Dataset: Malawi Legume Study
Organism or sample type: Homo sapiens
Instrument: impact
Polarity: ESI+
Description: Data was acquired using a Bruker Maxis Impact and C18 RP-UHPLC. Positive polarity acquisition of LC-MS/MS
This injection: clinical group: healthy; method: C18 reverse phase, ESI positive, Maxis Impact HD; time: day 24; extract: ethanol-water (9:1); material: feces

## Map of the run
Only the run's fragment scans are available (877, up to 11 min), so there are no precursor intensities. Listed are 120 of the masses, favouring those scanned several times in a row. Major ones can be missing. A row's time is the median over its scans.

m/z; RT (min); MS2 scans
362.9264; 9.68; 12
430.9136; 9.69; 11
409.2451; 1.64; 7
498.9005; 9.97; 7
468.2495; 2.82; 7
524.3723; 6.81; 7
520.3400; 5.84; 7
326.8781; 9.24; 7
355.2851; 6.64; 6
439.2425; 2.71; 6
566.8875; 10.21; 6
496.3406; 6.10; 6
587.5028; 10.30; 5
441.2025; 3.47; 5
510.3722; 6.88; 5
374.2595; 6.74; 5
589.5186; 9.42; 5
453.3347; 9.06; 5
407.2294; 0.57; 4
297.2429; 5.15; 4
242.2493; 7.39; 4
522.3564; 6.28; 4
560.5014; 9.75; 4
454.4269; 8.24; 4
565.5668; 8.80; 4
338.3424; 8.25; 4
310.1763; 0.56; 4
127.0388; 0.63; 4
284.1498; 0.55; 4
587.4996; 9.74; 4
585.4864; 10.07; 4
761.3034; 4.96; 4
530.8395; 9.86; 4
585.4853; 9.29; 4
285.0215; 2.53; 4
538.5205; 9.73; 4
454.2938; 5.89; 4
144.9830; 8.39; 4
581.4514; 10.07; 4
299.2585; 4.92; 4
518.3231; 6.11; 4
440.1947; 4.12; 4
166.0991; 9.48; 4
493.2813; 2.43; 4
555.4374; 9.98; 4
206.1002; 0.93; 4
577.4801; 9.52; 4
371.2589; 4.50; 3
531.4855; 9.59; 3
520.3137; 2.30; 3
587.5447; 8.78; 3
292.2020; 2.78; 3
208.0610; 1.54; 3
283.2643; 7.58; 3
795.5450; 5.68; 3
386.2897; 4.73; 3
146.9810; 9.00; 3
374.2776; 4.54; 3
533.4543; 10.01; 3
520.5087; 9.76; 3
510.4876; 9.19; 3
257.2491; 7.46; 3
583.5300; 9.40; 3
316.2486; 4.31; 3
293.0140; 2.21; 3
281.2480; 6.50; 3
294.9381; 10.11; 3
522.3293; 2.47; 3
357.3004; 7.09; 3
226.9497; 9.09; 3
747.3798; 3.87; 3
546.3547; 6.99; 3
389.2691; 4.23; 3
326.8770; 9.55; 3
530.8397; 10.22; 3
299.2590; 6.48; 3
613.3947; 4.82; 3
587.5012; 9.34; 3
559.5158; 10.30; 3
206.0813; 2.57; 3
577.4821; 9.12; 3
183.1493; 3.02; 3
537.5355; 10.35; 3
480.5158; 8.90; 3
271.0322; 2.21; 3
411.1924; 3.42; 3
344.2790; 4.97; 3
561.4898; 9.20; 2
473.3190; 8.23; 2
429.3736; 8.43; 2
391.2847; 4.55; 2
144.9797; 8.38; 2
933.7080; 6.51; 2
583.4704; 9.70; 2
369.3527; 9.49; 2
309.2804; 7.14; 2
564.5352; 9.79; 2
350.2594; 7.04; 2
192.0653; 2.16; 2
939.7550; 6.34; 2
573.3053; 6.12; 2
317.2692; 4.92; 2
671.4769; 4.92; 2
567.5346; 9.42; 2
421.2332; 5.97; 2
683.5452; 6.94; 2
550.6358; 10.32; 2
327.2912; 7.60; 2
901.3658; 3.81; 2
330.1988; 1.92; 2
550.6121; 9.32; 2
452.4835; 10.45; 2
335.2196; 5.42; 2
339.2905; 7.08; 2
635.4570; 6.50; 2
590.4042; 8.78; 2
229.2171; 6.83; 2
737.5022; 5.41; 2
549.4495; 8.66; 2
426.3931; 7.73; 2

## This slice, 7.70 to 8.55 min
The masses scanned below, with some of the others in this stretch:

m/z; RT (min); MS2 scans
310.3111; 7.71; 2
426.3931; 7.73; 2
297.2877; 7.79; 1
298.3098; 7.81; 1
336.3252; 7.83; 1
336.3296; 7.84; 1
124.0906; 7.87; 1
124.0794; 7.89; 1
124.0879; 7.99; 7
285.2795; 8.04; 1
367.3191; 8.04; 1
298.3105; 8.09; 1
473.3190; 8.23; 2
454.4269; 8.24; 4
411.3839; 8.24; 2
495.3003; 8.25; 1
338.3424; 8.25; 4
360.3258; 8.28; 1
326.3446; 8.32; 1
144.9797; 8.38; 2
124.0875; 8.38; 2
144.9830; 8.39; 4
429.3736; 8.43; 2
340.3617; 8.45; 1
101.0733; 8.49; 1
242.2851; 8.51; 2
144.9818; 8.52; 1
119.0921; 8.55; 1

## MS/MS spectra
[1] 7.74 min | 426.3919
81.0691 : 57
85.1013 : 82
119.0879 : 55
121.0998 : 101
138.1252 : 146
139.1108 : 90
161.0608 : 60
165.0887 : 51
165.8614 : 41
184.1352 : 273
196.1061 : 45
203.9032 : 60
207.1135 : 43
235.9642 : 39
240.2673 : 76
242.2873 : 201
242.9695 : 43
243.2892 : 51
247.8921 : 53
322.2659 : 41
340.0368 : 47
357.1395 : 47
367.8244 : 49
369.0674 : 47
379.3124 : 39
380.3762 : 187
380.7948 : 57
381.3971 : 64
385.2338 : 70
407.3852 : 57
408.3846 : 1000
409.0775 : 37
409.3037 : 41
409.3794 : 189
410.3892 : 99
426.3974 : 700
Composition C26H52NO3+; not identified further. This scan alone may not settle the call.

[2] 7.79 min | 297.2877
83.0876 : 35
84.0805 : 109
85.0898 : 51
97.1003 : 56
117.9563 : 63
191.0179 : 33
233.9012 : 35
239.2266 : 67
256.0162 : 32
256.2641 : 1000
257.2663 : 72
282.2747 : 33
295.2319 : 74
Best ion formula, uncertain: C18H37N2O+. This scan alone may not settle the call.
Peak assignments:
84.0805 C5H10N+
97.1003 C7H13+
256.2641 C16H34NO+ (C2H3N lost)

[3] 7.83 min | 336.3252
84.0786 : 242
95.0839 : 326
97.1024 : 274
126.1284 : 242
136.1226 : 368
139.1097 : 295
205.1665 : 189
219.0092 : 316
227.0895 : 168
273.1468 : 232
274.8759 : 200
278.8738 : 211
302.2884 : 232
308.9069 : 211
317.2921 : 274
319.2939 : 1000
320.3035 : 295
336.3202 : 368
Best ion formula, uncertain: C22H42NO+. This scan alone may not settle the call. Much of the strong signal is not assigned to this ion.

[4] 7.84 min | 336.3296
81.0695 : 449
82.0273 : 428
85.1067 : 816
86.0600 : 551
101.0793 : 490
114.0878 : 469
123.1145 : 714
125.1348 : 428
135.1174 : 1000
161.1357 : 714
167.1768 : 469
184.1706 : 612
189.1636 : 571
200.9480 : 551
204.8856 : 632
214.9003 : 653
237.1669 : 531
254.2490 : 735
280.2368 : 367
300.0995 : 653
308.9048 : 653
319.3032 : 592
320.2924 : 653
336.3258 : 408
Composition C22H42NO+; not identified further. This scan alone may not settle the call. Much of the strong signal is not assigned to this ion.

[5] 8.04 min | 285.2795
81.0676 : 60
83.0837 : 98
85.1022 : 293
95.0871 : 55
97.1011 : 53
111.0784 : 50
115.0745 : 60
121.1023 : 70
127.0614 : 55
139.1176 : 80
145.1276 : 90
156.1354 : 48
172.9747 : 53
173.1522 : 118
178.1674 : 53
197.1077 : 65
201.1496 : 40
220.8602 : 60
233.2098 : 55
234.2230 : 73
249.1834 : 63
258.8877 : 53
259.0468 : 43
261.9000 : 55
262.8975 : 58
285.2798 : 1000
Likely formula C18H36O2 ([M+H]+, ion C18H37O2+).

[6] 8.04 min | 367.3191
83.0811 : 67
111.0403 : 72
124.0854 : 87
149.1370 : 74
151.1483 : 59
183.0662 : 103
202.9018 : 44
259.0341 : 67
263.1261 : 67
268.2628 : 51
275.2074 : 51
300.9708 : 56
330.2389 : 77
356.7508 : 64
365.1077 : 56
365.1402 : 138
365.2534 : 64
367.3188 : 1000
Best ion formula, uncertain: C21H44NaO3+. This scan alone may not settle the call.

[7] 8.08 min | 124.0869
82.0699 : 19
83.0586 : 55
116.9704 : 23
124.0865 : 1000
Best ion formula, uncertain: C6H10N3+.

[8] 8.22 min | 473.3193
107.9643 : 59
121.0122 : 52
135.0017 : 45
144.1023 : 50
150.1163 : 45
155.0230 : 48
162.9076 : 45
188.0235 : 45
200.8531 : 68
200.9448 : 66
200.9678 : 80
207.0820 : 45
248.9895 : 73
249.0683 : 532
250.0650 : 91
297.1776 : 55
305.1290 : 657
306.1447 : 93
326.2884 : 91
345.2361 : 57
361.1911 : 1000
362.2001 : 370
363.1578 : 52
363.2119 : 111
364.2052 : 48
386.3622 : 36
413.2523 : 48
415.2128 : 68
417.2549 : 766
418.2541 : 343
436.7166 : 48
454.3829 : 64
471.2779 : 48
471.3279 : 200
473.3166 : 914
Likely formula C29H45O3P ([M+H]+, ion C29H46O3P+). Class: Benzene and substituted derivatives.
Structure candidates for C29H45O3P [M+H]+, most likely first:
CC(C)(C)c1ccc(OP(C)(=O)Oc2ccc(C(C)(C)C)cc2C(C)(C)C)c(C(C)(C)C)c1, p=25%
bis(2,4-ditert-butylphenyl) methyl phosphite, COP(Oc1ccc(C(C)(C)C)cc1C(C)(C)C)Oc1ccc(C(C)(C)C)cc1C(C)(C)C, p=14%
Cc1cc(C(C)(C)C)c(OP(O)Oc2ccc(C(C)(C)C)cc2C(C)(C)C)c(C(C)(C)C)c1, p=11%
other, p=50%
Peak assignments:
305.1290 C17H22O3P+
361.1911 C21H30O3P+
417.2549 C25H38O3P+ (C4H8 lost)
473.3166 precursor

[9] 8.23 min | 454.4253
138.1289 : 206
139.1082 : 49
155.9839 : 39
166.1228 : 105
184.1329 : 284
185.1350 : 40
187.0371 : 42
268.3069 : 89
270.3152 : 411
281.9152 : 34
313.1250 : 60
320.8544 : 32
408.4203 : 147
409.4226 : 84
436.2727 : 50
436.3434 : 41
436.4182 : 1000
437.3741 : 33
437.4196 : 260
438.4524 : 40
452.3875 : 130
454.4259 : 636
[M+H]+ of C28H55NO3; a weak lead is 10-(octadecylamino)-10-oxodecanoic acid, CCCCCCCCCCCCCCCCCCNC(=O)CCCCCCCCC(=O)O or something close to it.
Peak assignments:
138.1289 C9H16N+
166.1228 C10H16NO+
184.1329 C10H18NO2+
270.3152 C18H40N+
408.4203 C27H54NO+ (CH2O2 lost)
436.4182 C28H54NO2+ (H2O lost)
454.4259 precursor

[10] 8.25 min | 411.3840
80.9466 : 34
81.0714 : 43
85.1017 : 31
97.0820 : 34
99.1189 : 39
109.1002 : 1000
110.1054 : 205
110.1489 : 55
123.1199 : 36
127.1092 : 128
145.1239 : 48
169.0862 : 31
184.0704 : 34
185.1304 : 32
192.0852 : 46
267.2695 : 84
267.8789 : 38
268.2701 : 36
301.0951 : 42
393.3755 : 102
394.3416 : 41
Best ion formula, uncertain: C26H51O3+. This scan alone may not settle the call.
Structure candidates for C26H50O3 [M+H]+, most likely first:
4-(oxolan-2-yl)butan-2-yl octadecanoate, CCCCCCCCCCCCCCCCCC(=O)OC(C)CCC1CCCO1, p=8%
6-(oxiran-2-yl)hexyl octadecanoate, CCCCCCCCCCCCCCCCCC(=O)OCCCCCCC1CO1, p=3%
other, p=89%
Peak assignments:
109.1002 C8H13+
267.2695 C18H35O+
393.3755 C26H49O2+ (H2O lost)

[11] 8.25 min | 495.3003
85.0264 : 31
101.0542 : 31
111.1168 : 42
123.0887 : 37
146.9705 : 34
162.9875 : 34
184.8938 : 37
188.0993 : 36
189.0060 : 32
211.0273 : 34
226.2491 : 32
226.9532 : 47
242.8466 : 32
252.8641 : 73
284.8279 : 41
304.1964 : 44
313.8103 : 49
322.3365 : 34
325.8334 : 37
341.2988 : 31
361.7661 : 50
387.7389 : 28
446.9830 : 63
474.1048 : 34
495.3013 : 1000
Elutes with scan 8, and together they fit one molecule, C29H45O3P, as [M+H]+ there and [M+Na]+ here. That would make the ion C29H45NaO3P+.

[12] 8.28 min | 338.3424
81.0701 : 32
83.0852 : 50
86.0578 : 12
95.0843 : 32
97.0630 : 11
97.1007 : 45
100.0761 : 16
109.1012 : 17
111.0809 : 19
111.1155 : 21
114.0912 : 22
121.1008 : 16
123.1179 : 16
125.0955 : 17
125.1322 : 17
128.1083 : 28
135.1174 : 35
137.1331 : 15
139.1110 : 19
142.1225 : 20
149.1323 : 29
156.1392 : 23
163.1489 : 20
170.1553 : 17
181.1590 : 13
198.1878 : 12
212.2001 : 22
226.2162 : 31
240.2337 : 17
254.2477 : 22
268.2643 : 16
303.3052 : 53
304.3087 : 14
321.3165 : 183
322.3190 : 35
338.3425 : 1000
[M+H]+ of FA 22:1 amide, C22H43NO; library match, given at the level the spectrum supports. Compound class: fatty acid amide.
Peak assignments:
81.0701 C6H9+
83.0852 C6H11+
97.1007 C7H13+
100.0761 C5H10NO+
109.1012 C8H13+
111.0809 C7H11O+
114.0912 C6H12NO+
121.1008 C9H13+
123.1179 C9H15+
125.0955 C8H13O+
125.1322 C9H17+
128.1083 C7H14NO+
135.1174 C10H15+
137.1331 C10H17+
139.1110 C9H15O+
142.1225 C8H16NO+
149.1323 C11H17+
156.1392 C9H18NO+
163.1489 C12H19+
170.1553 C10H20NO+
212.2001 C13H26NO+
226.2162 C14H28NO+
240.2337 C15H30NO+ (C7H14 lost)
254.2477 C16H32NO+ (C6H12 lost)
268.2643 C17H34NO+ (C5H10 lost)
303.3052 C22H39+ (H2O + NH3 lost)
321.3165 C22H41O+ (NH3 lost)
338.3425 precursor

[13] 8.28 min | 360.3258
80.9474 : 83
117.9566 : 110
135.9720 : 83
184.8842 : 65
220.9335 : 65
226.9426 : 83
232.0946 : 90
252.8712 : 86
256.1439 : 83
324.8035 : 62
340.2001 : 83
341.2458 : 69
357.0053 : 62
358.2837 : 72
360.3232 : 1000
Comes out with scan 12, and the two masses fit one molecule, C22H43NO, as [M+H]+ there and [M+Na]+ here. The ion is then C22H43NNaO+.

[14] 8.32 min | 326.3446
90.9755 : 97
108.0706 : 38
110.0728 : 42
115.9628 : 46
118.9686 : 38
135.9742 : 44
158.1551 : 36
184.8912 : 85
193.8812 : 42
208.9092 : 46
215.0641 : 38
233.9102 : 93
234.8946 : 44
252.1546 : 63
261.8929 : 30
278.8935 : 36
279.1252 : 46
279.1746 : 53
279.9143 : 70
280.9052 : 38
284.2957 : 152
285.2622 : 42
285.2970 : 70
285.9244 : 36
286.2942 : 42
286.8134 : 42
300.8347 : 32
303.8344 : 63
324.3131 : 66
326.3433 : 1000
Best ion formula, uncertain: C21H44NO+. This scan alone may not settle the call.

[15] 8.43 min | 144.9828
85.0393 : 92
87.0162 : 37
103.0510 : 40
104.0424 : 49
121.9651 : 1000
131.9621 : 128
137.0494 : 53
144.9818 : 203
Reads as inorganic or metal-containing ion.

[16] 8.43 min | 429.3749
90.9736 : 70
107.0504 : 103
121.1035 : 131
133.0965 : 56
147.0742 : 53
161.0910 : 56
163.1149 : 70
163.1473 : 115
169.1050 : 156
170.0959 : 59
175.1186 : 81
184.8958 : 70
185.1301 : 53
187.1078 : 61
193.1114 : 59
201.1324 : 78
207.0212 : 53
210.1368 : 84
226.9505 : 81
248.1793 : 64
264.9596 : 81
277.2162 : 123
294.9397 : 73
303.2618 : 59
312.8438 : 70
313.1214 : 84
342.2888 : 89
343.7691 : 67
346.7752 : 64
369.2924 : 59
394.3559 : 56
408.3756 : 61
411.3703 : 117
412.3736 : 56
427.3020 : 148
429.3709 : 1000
Best ion formula, uncertain: C29H49O2+. This scan alone may not settle the call.

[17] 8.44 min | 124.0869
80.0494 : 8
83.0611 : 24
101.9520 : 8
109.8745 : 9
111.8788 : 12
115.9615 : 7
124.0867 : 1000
Best ion formula, uncertain: C6H10N3+.

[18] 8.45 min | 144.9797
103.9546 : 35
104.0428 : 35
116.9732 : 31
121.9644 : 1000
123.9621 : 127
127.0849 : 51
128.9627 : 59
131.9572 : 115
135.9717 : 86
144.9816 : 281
Reads as inorganic or metal-containing ion.

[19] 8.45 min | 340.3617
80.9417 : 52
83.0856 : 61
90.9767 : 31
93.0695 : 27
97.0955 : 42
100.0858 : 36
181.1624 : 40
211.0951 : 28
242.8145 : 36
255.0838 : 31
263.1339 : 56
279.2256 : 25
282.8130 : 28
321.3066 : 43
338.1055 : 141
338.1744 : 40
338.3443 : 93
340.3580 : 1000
Fragments with one fitting formula: 100.0858 C4H10N3+, 93.0695 C7H9+, 83.0856 C6H11+.

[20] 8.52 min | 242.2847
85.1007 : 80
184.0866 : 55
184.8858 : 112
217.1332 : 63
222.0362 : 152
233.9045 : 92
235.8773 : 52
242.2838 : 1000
Composition C16H36N+; not identified further.

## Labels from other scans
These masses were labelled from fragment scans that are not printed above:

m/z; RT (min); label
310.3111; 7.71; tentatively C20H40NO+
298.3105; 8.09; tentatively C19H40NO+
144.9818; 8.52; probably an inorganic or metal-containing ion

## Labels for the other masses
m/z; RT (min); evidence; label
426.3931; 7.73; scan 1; probably C26H52NO3+
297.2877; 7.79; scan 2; tentatively C18H37N2O+
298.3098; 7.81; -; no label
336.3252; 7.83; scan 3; tentatively C22H42NO+ (the spectrum may be mixed)
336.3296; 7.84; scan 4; probably C22H42NO+ (the spectrum may be mixed)
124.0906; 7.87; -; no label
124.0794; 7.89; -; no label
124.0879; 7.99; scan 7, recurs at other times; tentatively C6H10N3+ (perhaps background, or a peak's tail)
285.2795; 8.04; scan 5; probably C18H36O2 [M+H]+
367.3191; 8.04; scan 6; tentatively C21H44NaO3+
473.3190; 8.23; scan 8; probably C29H45O3P [M+H]+
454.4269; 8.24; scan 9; tentatively 10-(octadecylamino)-10-oxodecanoic acid or an isomer, C28H55NO3 [M+H]+, usually a lab contaminant
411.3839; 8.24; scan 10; tentatively C26H51O3+
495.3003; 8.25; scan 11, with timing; probably [M+Na]+ of the molecule that gives 473.3190 (C29H45O3P)
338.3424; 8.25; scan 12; putatively FA 22:1 amide, C22H43NO [M+H]+, usually a lab contaminant
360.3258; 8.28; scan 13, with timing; probably [M+Na]+ of the molecule that gives 338.3424 (putatively FA 22:1 amide), usually a lab contaminant
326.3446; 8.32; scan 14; tentatively C21H44NO+
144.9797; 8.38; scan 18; probably an inorganic or metal-containing ion
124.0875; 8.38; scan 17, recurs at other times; tentatively C6H10N3+ (perhaps background, or a peak's tail)
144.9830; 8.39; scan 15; probably an inorganic or metal-containing ion
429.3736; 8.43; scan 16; tentatively C29H49O2+
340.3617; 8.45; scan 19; no label
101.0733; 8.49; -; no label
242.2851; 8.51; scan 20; probably C16H36N+
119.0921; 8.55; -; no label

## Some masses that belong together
- At 8.23 min, 2 masses probably come from one molecule, C29H45O3P: 473.3190 [M+H]+ and 495.3003 [M+Na]+.
- At 8.25 min, 2 masses probably come from one molecule, putatively FA 22:1 amide (C22H43NO), usually a lab contaminant: 338.3424 [M+H]+ and 360.3258 [M+Na]+.